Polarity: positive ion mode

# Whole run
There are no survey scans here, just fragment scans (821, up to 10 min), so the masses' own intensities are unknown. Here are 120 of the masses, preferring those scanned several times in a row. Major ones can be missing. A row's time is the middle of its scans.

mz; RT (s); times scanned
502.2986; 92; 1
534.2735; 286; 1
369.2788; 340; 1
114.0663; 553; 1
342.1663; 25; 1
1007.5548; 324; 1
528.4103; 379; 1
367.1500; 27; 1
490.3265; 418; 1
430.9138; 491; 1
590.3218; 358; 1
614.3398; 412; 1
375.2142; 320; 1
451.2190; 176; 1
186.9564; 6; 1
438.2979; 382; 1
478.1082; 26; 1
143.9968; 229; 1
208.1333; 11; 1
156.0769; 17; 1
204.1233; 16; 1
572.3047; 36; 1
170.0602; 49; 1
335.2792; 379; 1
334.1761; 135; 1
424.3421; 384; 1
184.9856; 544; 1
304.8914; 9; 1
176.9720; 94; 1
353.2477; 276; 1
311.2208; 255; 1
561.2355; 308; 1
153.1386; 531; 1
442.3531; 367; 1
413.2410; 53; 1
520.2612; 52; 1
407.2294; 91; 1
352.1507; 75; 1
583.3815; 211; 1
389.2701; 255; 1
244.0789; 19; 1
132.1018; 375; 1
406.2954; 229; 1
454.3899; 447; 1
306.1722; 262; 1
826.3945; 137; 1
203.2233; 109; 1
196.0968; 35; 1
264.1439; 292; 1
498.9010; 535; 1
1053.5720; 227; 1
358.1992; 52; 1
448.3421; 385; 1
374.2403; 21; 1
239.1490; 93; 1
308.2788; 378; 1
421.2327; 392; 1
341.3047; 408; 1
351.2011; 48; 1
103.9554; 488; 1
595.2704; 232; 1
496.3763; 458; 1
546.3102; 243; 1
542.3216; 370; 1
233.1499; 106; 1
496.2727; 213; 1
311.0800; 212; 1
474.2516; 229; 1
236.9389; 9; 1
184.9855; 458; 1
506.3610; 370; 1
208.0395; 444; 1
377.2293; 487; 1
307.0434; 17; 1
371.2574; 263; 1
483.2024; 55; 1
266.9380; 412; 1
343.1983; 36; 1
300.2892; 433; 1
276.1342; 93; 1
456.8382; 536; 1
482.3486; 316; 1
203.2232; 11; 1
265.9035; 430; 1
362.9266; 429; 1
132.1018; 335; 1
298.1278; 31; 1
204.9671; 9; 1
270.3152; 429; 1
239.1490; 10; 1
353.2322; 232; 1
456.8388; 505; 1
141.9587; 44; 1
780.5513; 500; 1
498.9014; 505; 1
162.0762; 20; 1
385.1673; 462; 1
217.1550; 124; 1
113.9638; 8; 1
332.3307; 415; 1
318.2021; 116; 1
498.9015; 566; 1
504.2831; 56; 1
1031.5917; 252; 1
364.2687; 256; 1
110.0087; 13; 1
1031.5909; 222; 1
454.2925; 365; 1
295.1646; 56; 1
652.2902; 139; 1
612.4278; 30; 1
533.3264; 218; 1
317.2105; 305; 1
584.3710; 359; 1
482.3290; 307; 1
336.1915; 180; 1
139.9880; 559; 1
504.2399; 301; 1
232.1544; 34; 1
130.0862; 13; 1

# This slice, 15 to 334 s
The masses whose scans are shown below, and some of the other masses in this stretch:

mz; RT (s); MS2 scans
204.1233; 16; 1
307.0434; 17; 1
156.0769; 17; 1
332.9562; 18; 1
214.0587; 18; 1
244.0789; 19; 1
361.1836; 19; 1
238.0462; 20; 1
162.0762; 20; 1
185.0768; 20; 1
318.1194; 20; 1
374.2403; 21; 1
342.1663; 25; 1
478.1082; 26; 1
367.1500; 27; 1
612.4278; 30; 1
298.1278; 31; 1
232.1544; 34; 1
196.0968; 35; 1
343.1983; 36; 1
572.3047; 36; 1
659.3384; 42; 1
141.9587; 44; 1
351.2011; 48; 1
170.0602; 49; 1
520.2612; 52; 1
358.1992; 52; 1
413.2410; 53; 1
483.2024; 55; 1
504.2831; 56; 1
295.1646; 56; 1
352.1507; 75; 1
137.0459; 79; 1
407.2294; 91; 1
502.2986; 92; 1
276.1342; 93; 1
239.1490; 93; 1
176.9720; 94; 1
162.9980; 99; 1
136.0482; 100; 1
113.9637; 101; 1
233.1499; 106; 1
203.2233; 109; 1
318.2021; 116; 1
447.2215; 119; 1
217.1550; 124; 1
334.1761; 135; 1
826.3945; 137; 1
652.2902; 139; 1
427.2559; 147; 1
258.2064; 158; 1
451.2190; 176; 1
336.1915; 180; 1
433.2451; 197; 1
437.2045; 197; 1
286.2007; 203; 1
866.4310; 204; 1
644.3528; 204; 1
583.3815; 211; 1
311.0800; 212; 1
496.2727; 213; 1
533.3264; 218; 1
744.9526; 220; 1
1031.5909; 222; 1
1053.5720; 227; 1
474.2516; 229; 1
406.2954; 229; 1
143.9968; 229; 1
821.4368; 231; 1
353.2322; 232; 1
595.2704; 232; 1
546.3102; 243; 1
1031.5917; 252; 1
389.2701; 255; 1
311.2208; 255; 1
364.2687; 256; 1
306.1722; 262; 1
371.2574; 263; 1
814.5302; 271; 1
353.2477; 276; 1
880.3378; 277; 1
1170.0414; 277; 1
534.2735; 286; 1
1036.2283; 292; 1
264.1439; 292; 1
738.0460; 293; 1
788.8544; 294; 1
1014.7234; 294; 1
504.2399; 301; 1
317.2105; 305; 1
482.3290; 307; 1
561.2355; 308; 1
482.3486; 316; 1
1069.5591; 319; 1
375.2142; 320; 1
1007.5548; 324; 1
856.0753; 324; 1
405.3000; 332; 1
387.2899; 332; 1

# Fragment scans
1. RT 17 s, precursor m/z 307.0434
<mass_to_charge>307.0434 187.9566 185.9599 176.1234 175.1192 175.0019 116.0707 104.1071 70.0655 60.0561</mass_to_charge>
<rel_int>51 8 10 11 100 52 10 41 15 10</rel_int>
Precursor loses C5H8O4 to 175.0019. Small ions: 116.0707 C5H10NO2+, 104.1071 C5H14NO+, 70.0655 C4H8N+. Often a marker: 104.1071 (choline); isomers are possible. Formula: undetermined. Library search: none.

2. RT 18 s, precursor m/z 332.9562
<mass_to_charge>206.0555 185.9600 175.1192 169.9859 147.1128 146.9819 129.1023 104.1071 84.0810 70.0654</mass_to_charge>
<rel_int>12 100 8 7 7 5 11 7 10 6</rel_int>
Small ions: 129.1023 C6H13N2O+, 104.1071 C5H14NO+, 84.0810 C5H10N+, 70.0654 C4H8N+. Formula: undetermined. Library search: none.

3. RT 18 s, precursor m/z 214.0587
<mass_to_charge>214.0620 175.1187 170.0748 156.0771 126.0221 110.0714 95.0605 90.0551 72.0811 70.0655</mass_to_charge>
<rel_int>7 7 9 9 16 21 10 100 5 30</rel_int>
Ion formula probably C6H13KN3O3+. This scan alone may not settle the call.
Fragment ions:
  m/z 156.0771 C6H10N3O2+
  m/z 110.0714 C5H8N3+
  m/z 95.0605 C5H7N2+
  m/z 90.0551 C3H8NO2+ (loss of C3H5KN2O)
  m/z 72.0811 C4H10N+ (loss of C2H3KN2O3)
  m/z 70.0655 C4H8N+ (loss of C2H5KN2O3)
Ranked candidates for C6H13N3O3 [M+K]+:
  0.18 Citrulline, NC(=O)NCCCC(N)C(=O)O
  0.82 other

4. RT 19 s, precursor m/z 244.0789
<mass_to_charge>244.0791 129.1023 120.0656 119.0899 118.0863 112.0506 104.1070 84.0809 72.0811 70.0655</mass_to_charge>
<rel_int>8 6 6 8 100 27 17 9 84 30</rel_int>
Ion C8H15NNaO6+, likely [M+Na]+ of C8H15NO6; structure open. This scan alone may not settle the call.
Fragment ions:
  m/z 244.0791 C8H15NNaO6+ (precursor)
  m/z 120.0656 C4H10NO3+ (loss of C4H5NaO3)
  m/z 118.0863 C5H12NO2+ (loss of C3H3NaO4)
  m/z 104.1070 C5H14NO+ (loss of C3HNaO5)
  m/z 84.0809 C5H10N+ (loss of C3H5NaO6)
  m/z 72.0811 C4H10N+ (loss of C4H5NaO6)
  m/z 70.0655 C4H8N+ (loss of C4H7NaO6)
Ranked candidates for C8H15NO6 [M+Na]+:
  0.43 N-acetylglucosamine, CC(=O)NC1C(O)OC(CO)C(O)C1O
  0.07 N-Acetyl-D-Mannosamine, CC(=O)NC(C=O)C(O)C(O)C(O)CO
  0.06 CN(C=O)C1C(O)OC(CO)C(O)C1O
  0.44 other

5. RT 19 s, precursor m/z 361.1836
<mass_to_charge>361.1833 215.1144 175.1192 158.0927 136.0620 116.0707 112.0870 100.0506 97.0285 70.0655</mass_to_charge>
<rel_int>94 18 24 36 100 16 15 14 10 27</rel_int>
Ion formula probably C13H25N6O6+.
Fragment ions:
  m/z 361.1833 C13H25N6O6+ (precursor)
  m/z 215.1144 C8H15N4O3+ (loss of C5H10N2O3)
  m/z 175.1192 C6H15N4O2+ (loss of C7H10N2O4)
  m/z 158.0927 C6H12N3O2+
  m/z 136.0620 C5H6N5+
  m/z 116.0707 C5H10NO2+
  m/z 112.0870 C5H10N3+
  m/z 100.0506 C3H6N3O+
  m/z 97.0285 C5H5O2+
  m/z 70.0655 C4H8N+

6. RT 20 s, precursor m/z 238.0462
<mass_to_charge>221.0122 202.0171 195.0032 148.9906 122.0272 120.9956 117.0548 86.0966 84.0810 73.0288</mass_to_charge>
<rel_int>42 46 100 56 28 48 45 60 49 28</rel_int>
Ion formula probably C5H14NNaO6P+. This scan alone may not settle the call. Much of the strong signal is not assigned to this ion.

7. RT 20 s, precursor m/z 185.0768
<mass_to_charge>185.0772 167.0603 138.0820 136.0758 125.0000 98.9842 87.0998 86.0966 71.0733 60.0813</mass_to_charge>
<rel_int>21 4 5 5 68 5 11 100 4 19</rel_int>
Composition C5H15NO4P+; not identified further. What was isolated is the M+1 isotope of that ion.

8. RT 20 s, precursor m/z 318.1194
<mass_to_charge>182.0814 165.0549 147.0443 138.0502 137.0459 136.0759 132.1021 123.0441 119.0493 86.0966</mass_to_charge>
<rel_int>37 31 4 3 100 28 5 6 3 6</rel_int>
Tentative formulas, best first: C14H24NO3S2+ 0.80; C14H16N5O4+ 0.20. Top candidate: [M+H]+ of C14H23NO3S2. If C14H24NO3S2+: peaks explained: 182.0814 C9H12NO3+, 165.0549 C9H9O3+, 147.0443 C9H7O2+, 137.0459 C5H13S2+, 136.0759 C8H10NO+, 132.1021 C6H14NO2+, 123.0441 C7H7O2+, 86.0966 C5H12N+. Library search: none.

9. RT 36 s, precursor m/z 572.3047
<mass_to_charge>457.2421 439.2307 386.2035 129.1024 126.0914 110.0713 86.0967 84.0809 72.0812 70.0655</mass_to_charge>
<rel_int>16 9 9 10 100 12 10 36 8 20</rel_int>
Ion C24H42N7O9+, likely [M+H]+ of C24H41N7O9; structure open. This scan alone may not settle the call.
Fragment ions:
  m/z 439.2307 C19H31N6O6+ (loss of C5H11NO3)
  m/z 386.2035 C16H28N5O6+ (loss of C8H14N2O3)
  m/z 129.1024 C6H13N2O+
  m/z 126.0914 C7H12NO+
  m/z 110.0713 C5H8N3+
  m/z 86.0967 C5H12N+
  m/z 84.0809 C5H10N+
  m/z 72.0812 C4H10N+
  m/z 70.0655 C4H8N+

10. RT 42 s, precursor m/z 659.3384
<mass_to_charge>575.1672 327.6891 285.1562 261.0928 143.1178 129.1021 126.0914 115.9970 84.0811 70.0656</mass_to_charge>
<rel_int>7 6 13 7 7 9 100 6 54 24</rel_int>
Ion C27H47N8O11+, likely [M+H]+ of C27H46N8O11; structure open.
Fragment ions:
  m/z 261.0928 C6H17N2O9+
  m/z 143.1178 C7H15N2O+
  m/z 129.1021 C6H13N2O+
  m/z 126.0914 C7H12NO+
  m/z 84.0811 C5H10N+
  m/z 70.0656 C4H8N+

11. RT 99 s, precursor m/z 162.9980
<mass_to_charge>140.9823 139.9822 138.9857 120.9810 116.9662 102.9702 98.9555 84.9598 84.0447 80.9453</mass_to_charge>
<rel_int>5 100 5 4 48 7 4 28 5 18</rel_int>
Likely inorganic or metal-containing ion. This scan alone may not settle the call.

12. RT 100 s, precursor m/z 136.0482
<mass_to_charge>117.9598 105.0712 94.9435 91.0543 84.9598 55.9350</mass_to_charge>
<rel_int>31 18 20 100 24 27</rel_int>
Ion formula probably C4H7N3NaO+. Another ion of the same compound would help confirm this.

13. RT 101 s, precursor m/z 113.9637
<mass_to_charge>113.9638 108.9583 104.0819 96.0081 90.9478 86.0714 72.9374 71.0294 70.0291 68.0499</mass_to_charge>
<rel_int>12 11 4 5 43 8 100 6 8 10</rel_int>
Likely iron adduct ion: FeC2H4NO+.

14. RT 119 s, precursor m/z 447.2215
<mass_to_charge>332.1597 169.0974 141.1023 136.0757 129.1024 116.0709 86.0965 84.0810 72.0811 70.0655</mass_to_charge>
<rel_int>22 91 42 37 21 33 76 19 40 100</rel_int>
Ion C22H31N4O6+, likely [M+H]+ of C22H30N4O6; structure open.
Fragment ions:
  m/z 332.1597 C17H22N3O4+ (loss of C5H9NO2)
  m/z 169.0974 C8H13N2O2+
  m/z 141.1023 C7H13N2O+
  m/z 136.0757 C8H10NO+
  m/z 129.1024 C6H13N2O+
  m/z 116.0709 C5H10NO2+
  m/z 86.0965 C5H12N+
  m/z 84.0810 C5H10N+
  m/z 72.0811 C4H10N+
  m/z 70.0655 C4H8N+
Ranked candidates for C22H30N4O6 [M+H]+:
  0.08 CC(NC(=O)C1CCCN1)C(=O)NC(Cc1ccc(O)cc1)C(=O)N1CCCC1C(=O)O (in silico)
  0.07 CC(N)C(=O)N1CCCC1C(=O)NC(Cc1ccc(O)cc1)C(=O)N1CCCC1C(=O)O (in silico)
  0.85 other

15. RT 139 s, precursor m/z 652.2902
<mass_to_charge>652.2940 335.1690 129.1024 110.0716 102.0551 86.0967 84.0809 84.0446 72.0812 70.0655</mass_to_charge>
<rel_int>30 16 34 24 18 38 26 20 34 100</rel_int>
Small ions: 129.1024 C6H13N2O+, 110.0716 C5H8N3+, 102.0551 C4H8NO2+, 86.0967 C5H12N+, 84.0809 C5H10N+, 84.0446 C4H6NO+, 72.0812 C4H10N+, 70.0655 C4H8N+. Often a marker: 110.0716 (histidine immonium), 86.0967 (leucine or isoleucine immonium), 84.0809 (lysine or pipecolate immonium); isomers are possible. Formula: undetermined. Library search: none.

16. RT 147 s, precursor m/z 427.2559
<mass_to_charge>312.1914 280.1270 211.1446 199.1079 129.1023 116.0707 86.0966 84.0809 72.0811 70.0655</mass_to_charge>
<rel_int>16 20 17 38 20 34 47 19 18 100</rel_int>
Ion C20H35N4O6+, likely [M+H]+ of C20H34N4O6; structure open.
Fragment ions:
  m/z 312.1914 C15H26N3O4+ (loss of C5H9NO2)
  m/z 211.1446 C11H19N2O2+
  m/z 199.1079 C9H15N2O3+
  m/z 129.1023 C6H13N2O+
  m/z 116.0707 C5H10NO2+
  m/z 86.0966 C5H12N+
  m/z 84.0809 C5H10N+
  m/z 72.0811 C4H10N+
  m/z 70.0655 C4H8N+
Ranked candidates for C20H34N4O6 [M+H]+:
  0.11 CC(C)CC(N)C(=O)N1CCCC1C(=O)NC(C(=O)N1CCCC1C(=O)O)C(C)O (in silico)
  0.07 CCC(C)C(N)C(=O)N1CCCC1C(=O)NC(C(=O)N1CCCC1C(=O)O)C(C)O (in silico)
  0.82 other

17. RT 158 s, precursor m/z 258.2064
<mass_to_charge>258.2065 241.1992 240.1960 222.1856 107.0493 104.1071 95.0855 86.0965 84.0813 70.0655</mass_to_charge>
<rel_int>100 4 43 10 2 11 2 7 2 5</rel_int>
Ion C14H28NO3+, likely [M+H]+ of C14H27NO3; structure open.
Fragment ions:
  m/z 258.2065 C14H28NO3+ (precursor)
  m/z 240.1960 C14H26NO2+ (loss of H2O)
  m/z 222.1856 C14H24NO+ (loss of 2 H2O)
  m/z 107.0493 C7H7O+
  m/z 104.1071 C5H14NO+ (loss of C9H14O2)
  m/z 95.0855 C7H11+ (loss of C7H17NO3)
  m/z 86.0965 C5H12N+ (loss of C9H16O3)
  m/z 70.0655 C4H8N+ (loss of C10H20O3)
Ranked candidates for C14H27NO3 [M+H]+:
  0.21 CC1NC(CCCCCCCC(=O)O)CCC1O
  0.79 other

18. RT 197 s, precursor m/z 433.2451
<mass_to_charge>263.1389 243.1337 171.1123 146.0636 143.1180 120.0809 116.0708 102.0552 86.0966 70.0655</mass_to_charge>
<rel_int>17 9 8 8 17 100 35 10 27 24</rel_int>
Ion C22H33N4O5+, likely [M+H]+ of C22H32N4O5; structure open.
Fragment ions:
  m/z 263.1389 C14H19N2O3+ (loss of C8H14N2O2)
  m/z 243.1337 C11H19N2O4+ (loss of C11H14N2O)
  m/z 171.1123 C8H15N2O2+
  m/z 143.1180 C7H15N2O+
  m/z 120.0809 C8H10N+
  m/z 116.0708 C5H10NO2+
  m/z 102.0552 C4H8NO2+
  m/z 86.0966 C5H12N+
  m/z 70.0655 C4H8N+
Ranked candidates for C22H32N4O5 [M+H]+:
  0.14 CC(N)C(=O)NC(C(=O)NC(Cc1ccccc1)C(=O)N1CCCC1C(=O)O)C(C)C (in silico)
  0.86 other

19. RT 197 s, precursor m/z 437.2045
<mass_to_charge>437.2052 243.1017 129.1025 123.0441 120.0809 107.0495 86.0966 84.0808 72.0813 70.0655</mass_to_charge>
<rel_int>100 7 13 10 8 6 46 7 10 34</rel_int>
Ion C23H30N2NaO5+, likely [M+Na]+ of C23H30N2O5; structure open. Another ion of the same compound would help confirm this.
Fragment ions:
  m/z 437.2052 C23H30N2NaO5+ (precursor)
  m/z 243.1017 C15H15O3+ (loss of C8H15N2NaO2)
  m/z 129.1025 C6H13N2O+
  m/z 123.0441 C7H7O2+
  m/z 120.0809 C8H10N+
  m/z 107.0495 C7H7O+
  m/z 86.0966 C5H12N+
  m/z 84.0808 C5H10N+
  m/z 72.0813 C4H10N+
  m/z 70.0655 C4H8N+

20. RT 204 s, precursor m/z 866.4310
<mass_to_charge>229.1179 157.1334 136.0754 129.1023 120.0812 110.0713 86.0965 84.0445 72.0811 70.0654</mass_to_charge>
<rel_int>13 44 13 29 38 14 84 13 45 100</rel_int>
Small ions: 129.1023 C6H13N2O+, 120.0812 C8H10N+, 110.0713 C5H8N3+, 86.0965 C5H12N+, 84.0445 C4H6NO+, 72.0811 C4H10N+, 70.0654 C4H8N+. Often a marker: 120.0812 (phenylalanine immonium), 86.0965 (leucine or isoleucine immonium), 70.0654 (proline immonium); isomers are possible. Formula: undetermined. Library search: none.

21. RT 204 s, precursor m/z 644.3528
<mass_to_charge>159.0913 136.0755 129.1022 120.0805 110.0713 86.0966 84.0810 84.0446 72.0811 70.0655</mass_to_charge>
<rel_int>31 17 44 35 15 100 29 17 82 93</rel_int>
Small ions: 159.0913 C10H11N2+, 136.0755 C8H10NO+, 129.1022 C6H13N2O+, 120.0805 C8H10N+, 110.0713 C5H8N3+, 86.0966 C5H12N+, 84.0810 C5H10N+, 84.0446 C4H6NO+, 72.0811 C4H10N+, 70.0655 C4H8N+. Often a marker: 159.0913 (tryptophan immonium), 136.0755 (tyrosine immonium), 120.0805 (phenylalanine immonium); isomers are possible. Formula: undetermined. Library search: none.

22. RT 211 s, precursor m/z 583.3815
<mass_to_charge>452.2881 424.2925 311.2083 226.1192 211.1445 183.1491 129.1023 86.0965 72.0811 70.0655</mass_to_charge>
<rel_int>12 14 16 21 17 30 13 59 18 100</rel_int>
Ion C28H51N6O7+, likely [M+H]+ of C28H50N6O7; structure open.
Fragment ions:
  m/z 452.2881 C22H38N5O5+ (loss of C6H13NO2)
  m/z 424.2925 C21H38N5O4+ (loss of C7H13NO3)
  m/z 311.2083 C15H27N4O3+
  m/z 226.1192 C10H16N3O3+
  m/z 211.1445 C11H19N2O2+
  m/z 183.1491 C10H19N2O+
  m/z 129.1023 C6H13N2O+
  m/z 86.0965 C5H12N+
  m/z 72.0811 C4H10N+
  m/z 70.0655 C4H8N+

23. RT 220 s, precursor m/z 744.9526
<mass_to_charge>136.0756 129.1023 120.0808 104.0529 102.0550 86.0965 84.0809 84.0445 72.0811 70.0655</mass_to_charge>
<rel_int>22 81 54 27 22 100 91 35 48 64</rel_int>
Small ions: 136.0756 C8H10NO+, 129.1023 C6H13N2O+, 120.0808 C8H10N+, 102.0550 C4H8NO2+, 86.0965 C5H12N+, 84.0809 C5H10N+, 84.0445 C4H6NO+, 72.0811 C4H10N+, 70.0655 C4H8N+. Often a marker: 136.0756 (tyrosine immonium), 120.0808 (phenylalanine immonium), 86.0965 (leucine or isoleucine immonium); isomers are possible. Formula: undetermined. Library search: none.

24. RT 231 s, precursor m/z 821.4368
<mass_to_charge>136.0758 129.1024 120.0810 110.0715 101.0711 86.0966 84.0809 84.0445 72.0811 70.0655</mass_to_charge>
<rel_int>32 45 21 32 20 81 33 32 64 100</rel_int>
Small ions: 136.0758 C8H10NO+, 129.1024 C6H13N2O+, 120.0810 C8H10N+, 110.0715 C5H8N3+, 101.0711 C4H9N2O+, 86.0966 C5H12N+, 84.0809 C5H10N+, 84.0445 C4H6NO+, 72.0811 C4H10N+, 70.0655 C4H8N+. Often a marker: 136.0758 (tyrosine immonium), 120.0810 (phenylalanine immonium), 110.0715 (histidine immonium); isomers are possible. Formula: undetermined. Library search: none.

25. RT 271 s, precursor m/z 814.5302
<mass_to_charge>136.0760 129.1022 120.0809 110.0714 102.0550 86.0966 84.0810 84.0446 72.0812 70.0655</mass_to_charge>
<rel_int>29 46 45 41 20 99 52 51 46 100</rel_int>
Small ions: 136.0760 C8H10NO+, 129.1022 C6H13N2O+, 120.0809 C8H10N+, 110.0714 C5H8N3+, 102.0550 C4H8NO2+, 86.0966 C5H12N+, 84.0810 C5H10N+, 84.0446 C4H6NO+, 72.0812 C4H10N+, 70.0655 C4H8N+. Often a marker: 136.0760 (tyrosine immonium), 120.0809 (phenylalanine immonium), 110.0714 (histidine immonium); isomers are possible. Formula: undetermined. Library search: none.

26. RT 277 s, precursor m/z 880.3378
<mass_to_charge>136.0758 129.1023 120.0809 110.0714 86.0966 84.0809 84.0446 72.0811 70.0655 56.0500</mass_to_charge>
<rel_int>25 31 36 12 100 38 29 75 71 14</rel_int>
Small ions: 136.0758 C8H10NO+, 129.1023 C6H13N2O+, 120.0809 C8H10N+, 110.0714 C5H8N3+, 86.0966 C5H12N+, 84.0809 C5H10N+, 84.0446 C4H6NO+, 72.0811 C4H10N+, 70.0655 C4H8N+, 56.0500 C3H6N+. Often a marker: 136.0758 (tyrosine immonium), 120.0809 (phenylalanine immonium), 86.0966 (leucine or isoleucine immonium); isomers are possible. Formula: undetermined. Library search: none.

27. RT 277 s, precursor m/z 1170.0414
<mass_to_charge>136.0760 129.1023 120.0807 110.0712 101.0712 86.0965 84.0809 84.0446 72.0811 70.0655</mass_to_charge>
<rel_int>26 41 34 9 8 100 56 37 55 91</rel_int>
Small ions: 136.0760 C8H10NO+, 129.1023 C6H13N2O+, 120.0807 C8H10N+, 110.0712 C5H8N3+, 101.0712 C4H9N2O+, 86.0965 C5H12N+, 84.0809 C5H10N+, 84.0446 C4H6NO+, 72.0811 C4H10N+, 70.0655 C4H8N+. Often a marker: 136.0760 (tyrosine immonium), 120.0807 (phenylalanine immonium), 86.0965 (leucine or isoleucine immonium); isomers are possible. Formula: undetermined. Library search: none.

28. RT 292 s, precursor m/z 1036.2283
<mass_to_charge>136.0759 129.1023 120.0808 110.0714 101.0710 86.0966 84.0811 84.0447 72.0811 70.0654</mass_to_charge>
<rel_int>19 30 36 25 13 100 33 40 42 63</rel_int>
Small ions: 136.0759 C8H10NO+, 129.1023 C6H13N2O+, 120.0808 C8H10N+, 110.0714 C5H8N3+, 101.0710 C4H9N2O+, 86.0966 C5H12N+, 84.0811 C5H10N+, 84.0447 C4H6NO+, 72.0811 C4H10N+, 70.0654 C4H8N+. Often a marker: 136.0759 (tyrosine immonium), 120.0808 (phenylalanine immonium), 110.0714 (histidine immonium); isomers are possible. Formula: undetermined. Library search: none.

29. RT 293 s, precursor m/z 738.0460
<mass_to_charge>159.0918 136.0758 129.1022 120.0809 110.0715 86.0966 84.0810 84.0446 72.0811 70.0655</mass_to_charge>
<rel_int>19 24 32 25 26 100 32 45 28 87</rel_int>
Small ions: 159.0918 C10H11N2+, 136.0758 C8H10NO+, 129.1022 C6H13N2O+, 120.0809 C8H10N+, 110.0715 C5H8N3+, 86.0966 C5H12N+, 84.0810 C5H10N+, 84.0446 C4H6NO+, 72.0811 C4H10N+, 70.0655 C4H8N+. Often a marker: 159.0918 (tryptophan immonium), 136.0758 (tyrosine immonium), 120.0809 (phenylalanine immonium); isomers are possible. Formula: undetermined. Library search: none.

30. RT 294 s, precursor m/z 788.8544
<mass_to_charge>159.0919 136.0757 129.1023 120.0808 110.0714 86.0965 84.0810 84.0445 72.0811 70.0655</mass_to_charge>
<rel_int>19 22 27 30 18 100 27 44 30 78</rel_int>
Small ions: 159.0919 C10H11N2+, 136.0757 C8H10NO+, 129.1023 C6H13N2O+, 120.0808 C8H10N+, 110.0714 C5H8N3+, 86.0965 C5H12N+, 84.0810 C5H10N+, 84.0445 C4H6NO+, 72.0811 C4H10N+, 70.0655 C4H8N+. Often a marker: 159.0919 (tryptophan immonium), 136.0757 (tyrosine immonium), 120.0808 (phenylalanine immonium); isomers are possible. Formula: undetermined. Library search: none.

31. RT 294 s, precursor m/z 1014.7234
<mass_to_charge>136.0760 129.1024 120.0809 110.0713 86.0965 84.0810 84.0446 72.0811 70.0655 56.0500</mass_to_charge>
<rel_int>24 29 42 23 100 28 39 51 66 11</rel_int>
Small ions: 136.0760 C8H10NO+, 129.1024 C6H13N2O+, 120.0809 C8H10N+, 110.0713 C5H8N3+, 86.0965 C5H12N+, 84.0810 C5H10N+, 84.0446 C4H6NO+, 72.0811 C4H10N+, 70.0655 C4H8N+, 56.0500 C3H6N+. Often a marker: 136.0760 (tyrosine immonium), 120.0809 (phenylalanine immonium), 110.0713 (histidine immonium); isomers are possible. Formula: undetermined. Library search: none.

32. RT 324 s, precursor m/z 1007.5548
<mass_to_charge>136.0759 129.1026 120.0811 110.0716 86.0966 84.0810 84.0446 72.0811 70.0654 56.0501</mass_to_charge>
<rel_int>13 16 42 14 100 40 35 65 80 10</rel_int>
Small ions: 136.0759 C8H10NO+, 129.1026 C6H13N2O+, 120.0811 C8H10N+, 110.0716 C5H8N3+, 86.0966 C5H12N+, 84.0810 C5H10N+, 84.0446 C4H6NO+, 72.0811 C4H10N+, 70.0654 C4H8N+, 56.0501 C3H6N+. Often a marker: 120.0811 (phenylalanine immonium), 86.0966 (leucine or isoleucine immonium), 84.0810 (lysine or pipecolate immonium); isomers are possible. Formula: undetermined. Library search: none.

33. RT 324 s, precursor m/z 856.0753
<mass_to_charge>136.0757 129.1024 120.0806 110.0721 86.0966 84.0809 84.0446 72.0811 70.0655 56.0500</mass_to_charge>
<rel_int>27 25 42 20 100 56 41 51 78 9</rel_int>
Small ions: 136.0757 C8H10NO+, 129.1024 C6H13N2O+, 120.0806 C8H10N+, 86.0966 C5H12N+, 84.0809 C5H10N+, 84.0446 C4H6NO+, 72.0811 C4H10N+, 70.0655 C4H8N+, 56.0500 C3H6N+. Often a marker: 136.0757 (tyrosine immonium), 120.0806 (phenylalanine immonium), 86.0966 (leucine or isoleucine immonium); isomers are possible. Formula: undetermined. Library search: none.

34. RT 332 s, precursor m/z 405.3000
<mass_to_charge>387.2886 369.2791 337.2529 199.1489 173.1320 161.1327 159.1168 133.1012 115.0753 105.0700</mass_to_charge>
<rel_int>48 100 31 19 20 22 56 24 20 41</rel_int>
[M+H]+ of C25H40O4; probably COC(=O)CCC(C)C1CCC2C3CC(=O)C4CC(O)CCC4(C)C3CCC12C or a near isomer.
Fragment ions:
  m/z 387.2886 C25H39O3+ (loss of H2O)
  m/z 369.2791 C25H37O2+ (loss of 2 H2O)
  m/z 337.2529 C24H33O+
  m/z 199.1489 C15H19+
  m/z 173.1320 C13H17+
  m/z 161.1327 C12H17+
  m/z 159.1168 C12H15+
  m/z 133.1012 C10H13+
  m/z 115.0753 C6H11O2+
  m/z 105.0700 C8H9+
Ranked candidates for C25H40O4 [M+H]+:
  0.17 COC(=O)CCC(C)C1CCC2C3CC(=O)C4CC(O)CCC4(C)C3CCC12C
  0.11 COC(=O)CCC(C)C1CCC2C3C(=O)CC4CC(O)CCC4(C)C3CCC12C
  0.06 COC(=O)CCC(C)C1CCC2C3CCC4CC(O)CCC4(C)C34OC4CC12C
  0.03 COC(=O)CCC(C)C1CCC2C3CCC4COC(=O)CCC4(C)C3CCC12C
  0.03 COC(=O)CCC(C)C1CCC2C3CCC4CC(=O)CCC4(C)C3CC(O)C12C
  0.60 other

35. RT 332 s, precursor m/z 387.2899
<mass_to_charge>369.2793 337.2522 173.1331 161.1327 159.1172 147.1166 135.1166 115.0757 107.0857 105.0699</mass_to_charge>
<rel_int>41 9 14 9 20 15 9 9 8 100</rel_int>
Appears at about the same time as scan 34, and the two masses fit one molecule, C25H40O4, as [M+H]+ there and [M+H-H2O]+ here. That would make the ion C25H39O3+.
Fragment ions:
  m/z 369.2793 C25H37O2+ (loss of H2O)
  m/z 337.2522 C24H33O+
  m/z 173.1331 C13H17+
  m/z 161.1327 C12H17+
  m/z 159.1172 C12H15+
  m/z 147.1166 C11H15+
  m/z 135.1166 C10H15+
  m/z 115.0757 C6H11O2+
  m/z 107.0857 C8H11+
  m/z 105.0699 C8H9+

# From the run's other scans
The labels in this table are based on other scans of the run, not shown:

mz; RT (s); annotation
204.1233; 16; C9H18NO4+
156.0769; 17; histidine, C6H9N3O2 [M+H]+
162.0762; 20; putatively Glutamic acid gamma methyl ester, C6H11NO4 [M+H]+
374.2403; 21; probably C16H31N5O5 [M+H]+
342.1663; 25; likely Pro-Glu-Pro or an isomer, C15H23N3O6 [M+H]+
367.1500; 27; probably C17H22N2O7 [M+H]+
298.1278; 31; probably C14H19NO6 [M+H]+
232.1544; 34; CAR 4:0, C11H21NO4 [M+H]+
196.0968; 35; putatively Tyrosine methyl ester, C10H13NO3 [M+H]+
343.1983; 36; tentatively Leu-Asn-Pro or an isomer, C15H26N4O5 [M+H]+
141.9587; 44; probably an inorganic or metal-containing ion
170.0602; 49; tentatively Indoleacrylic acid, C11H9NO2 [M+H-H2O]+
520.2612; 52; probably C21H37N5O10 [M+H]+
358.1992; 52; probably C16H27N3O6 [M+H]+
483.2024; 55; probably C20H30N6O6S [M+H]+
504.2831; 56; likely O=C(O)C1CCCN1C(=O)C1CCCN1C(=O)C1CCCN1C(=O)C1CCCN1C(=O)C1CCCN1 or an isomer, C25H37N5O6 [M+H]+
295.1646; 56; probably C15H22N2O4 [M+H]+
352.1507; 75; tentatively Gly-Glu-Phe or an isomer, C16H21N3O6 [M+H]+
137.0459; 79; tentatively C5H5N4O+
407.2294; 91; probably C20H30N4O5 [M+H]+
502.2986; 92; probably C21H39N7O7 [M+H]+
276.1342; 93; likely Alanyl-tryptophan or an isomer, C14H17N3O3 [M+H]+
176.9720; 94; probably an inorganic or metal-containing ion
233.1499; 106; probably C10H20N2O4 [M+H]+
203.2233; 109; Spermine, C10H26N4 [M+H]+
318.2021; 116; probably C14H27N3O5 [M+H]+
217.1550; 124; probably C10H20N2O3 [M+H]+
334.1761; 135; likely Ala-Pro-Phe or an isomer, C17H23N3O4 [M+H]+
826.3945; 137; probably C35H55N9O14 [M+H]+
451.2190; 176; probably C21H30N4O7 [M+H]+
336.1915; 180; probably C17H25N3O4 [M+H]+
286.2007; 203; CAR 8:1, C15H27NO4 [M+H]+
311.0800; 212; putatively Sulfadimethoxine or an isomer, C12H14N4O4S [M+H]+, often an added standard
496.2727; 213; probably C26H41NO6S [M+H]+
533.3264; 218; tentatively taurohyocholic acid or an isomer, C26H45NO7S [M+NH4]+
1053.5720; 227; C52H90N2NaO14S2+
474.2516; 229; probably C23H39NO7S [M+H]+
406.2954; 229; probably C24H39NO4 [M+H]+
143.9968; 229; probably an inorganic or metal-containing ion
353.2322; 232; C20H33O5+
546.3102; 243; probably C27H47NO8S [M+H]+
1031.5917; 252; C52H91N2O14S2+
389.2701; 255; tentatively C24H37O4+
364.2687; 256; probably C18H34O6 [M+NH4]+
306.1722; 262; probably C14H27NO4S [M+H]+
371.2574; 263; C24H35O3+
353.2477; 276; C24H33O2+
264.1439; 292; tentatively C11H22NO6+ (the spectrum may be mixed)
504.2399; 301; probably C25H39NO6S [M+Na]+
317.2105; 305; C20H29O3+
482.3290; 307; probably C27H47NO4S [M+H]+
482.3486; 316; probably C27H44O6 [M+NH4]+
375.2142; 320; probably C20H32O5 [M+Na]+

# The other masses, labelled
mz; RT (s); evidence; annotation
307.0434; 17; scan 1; unlabelled
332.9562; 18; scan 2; unlabelled
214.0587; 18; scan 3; tentatively C6H13KN3O3+
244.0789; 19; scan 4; probably C8H15NO6 [M+Na]+
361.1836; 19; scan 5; tentatively C13H25N6O6+
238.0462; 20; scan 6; tentatively C5H14NNaO6P+ (the spectrum may be mixed)
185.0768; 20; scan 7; perhaps an isotope peak of C5H15NO4P+
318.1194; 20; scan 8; unlabelled
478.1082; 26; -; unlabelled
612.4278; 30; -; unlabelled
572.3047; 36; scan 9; probably C24H41N7O9 [M+H]+
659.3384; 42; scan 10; probably C27H46N8O11 [M+H]+
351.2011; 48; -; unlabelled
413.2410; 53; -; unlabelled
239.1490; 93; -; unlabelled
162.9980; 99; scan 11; probably an inorganic or metal-containing ion
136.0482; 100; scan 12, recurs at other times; tentatively C4H7N3NaO+ (perhaps background, or a peak's tail)
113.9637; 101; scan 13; probably an iron adduct ion
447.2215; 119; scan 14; probably C22H30N4O6 [M+H]+
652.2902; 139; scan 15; unlabelled
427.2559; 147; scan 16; probably C20H34N4O6 [M+H]+
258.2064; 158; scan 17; probably C14H27NO3 [M+H]+
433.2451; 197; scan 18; probably C22H32N4O5 [M+H]+
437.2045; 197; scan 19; probably C23H30N2O5 [M+Na]+
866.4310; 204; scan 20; unlabelled
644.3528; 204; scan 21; unlabelled
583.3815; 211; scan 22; probably C28H50N6O7 [M+H]+
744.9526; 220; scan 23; unlabelled
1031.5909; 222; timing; probably [2M+H]+ of the molecule that gives 533.3264 (tentatively taurohyocholic acid or an isomer)
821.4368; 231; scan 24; unlabelled
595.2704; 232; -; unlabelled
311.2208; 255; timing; probably [M+H-2H2O]+ of the molecule that gives 364.2687 (C18H34O6)
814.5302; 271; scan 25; unlabelled
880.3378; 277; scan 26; unlabelled
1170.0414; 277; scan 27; unlabelled
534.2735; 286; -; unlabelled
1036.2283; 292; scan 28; unlabelled
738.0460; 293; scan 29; unlabelled
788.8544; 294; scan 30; unlabelled
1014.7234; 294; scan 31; unlabelled
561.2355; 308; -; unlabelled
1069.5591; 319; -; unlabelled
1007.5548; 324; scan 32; unlabelled
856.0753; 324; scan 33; unlabelled
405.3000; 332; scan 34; likely COC(=O)CCC(C)C1CCC2C3CC(=O)C4CC(O)CCC4(C)C3CCC12C or an isomer, C25H40O4 [M+H]+
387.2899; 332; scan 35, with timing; probably [M+H-H2O]+ of the molecule that gives 405.3000 (C25H40O4)

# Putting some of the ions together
- At 218 s, 2 masses probably come from one molecule, tentatively taurohyocholic acid or an isomer (C26H45NO7S): 533.3264 [M+NH4]+ and 1031.5909 [2M+H]+.
- At 256 s, 2 masses probably come from one molecule, C18H34O6: 364.2687 [M+NH4]+ and 311.2208 [M+H-2H2O]+.
- At 332 s, 2 masses probably come from one molecule, likely COC(=O)CCC(C)C1CCC2C3CC(=O)C4CC(O)CCC4(C)C3CCC12C or an isomer (C25H40O4): 405.3000 [M+H]+ and 387.2899 [M+H-H2O]+.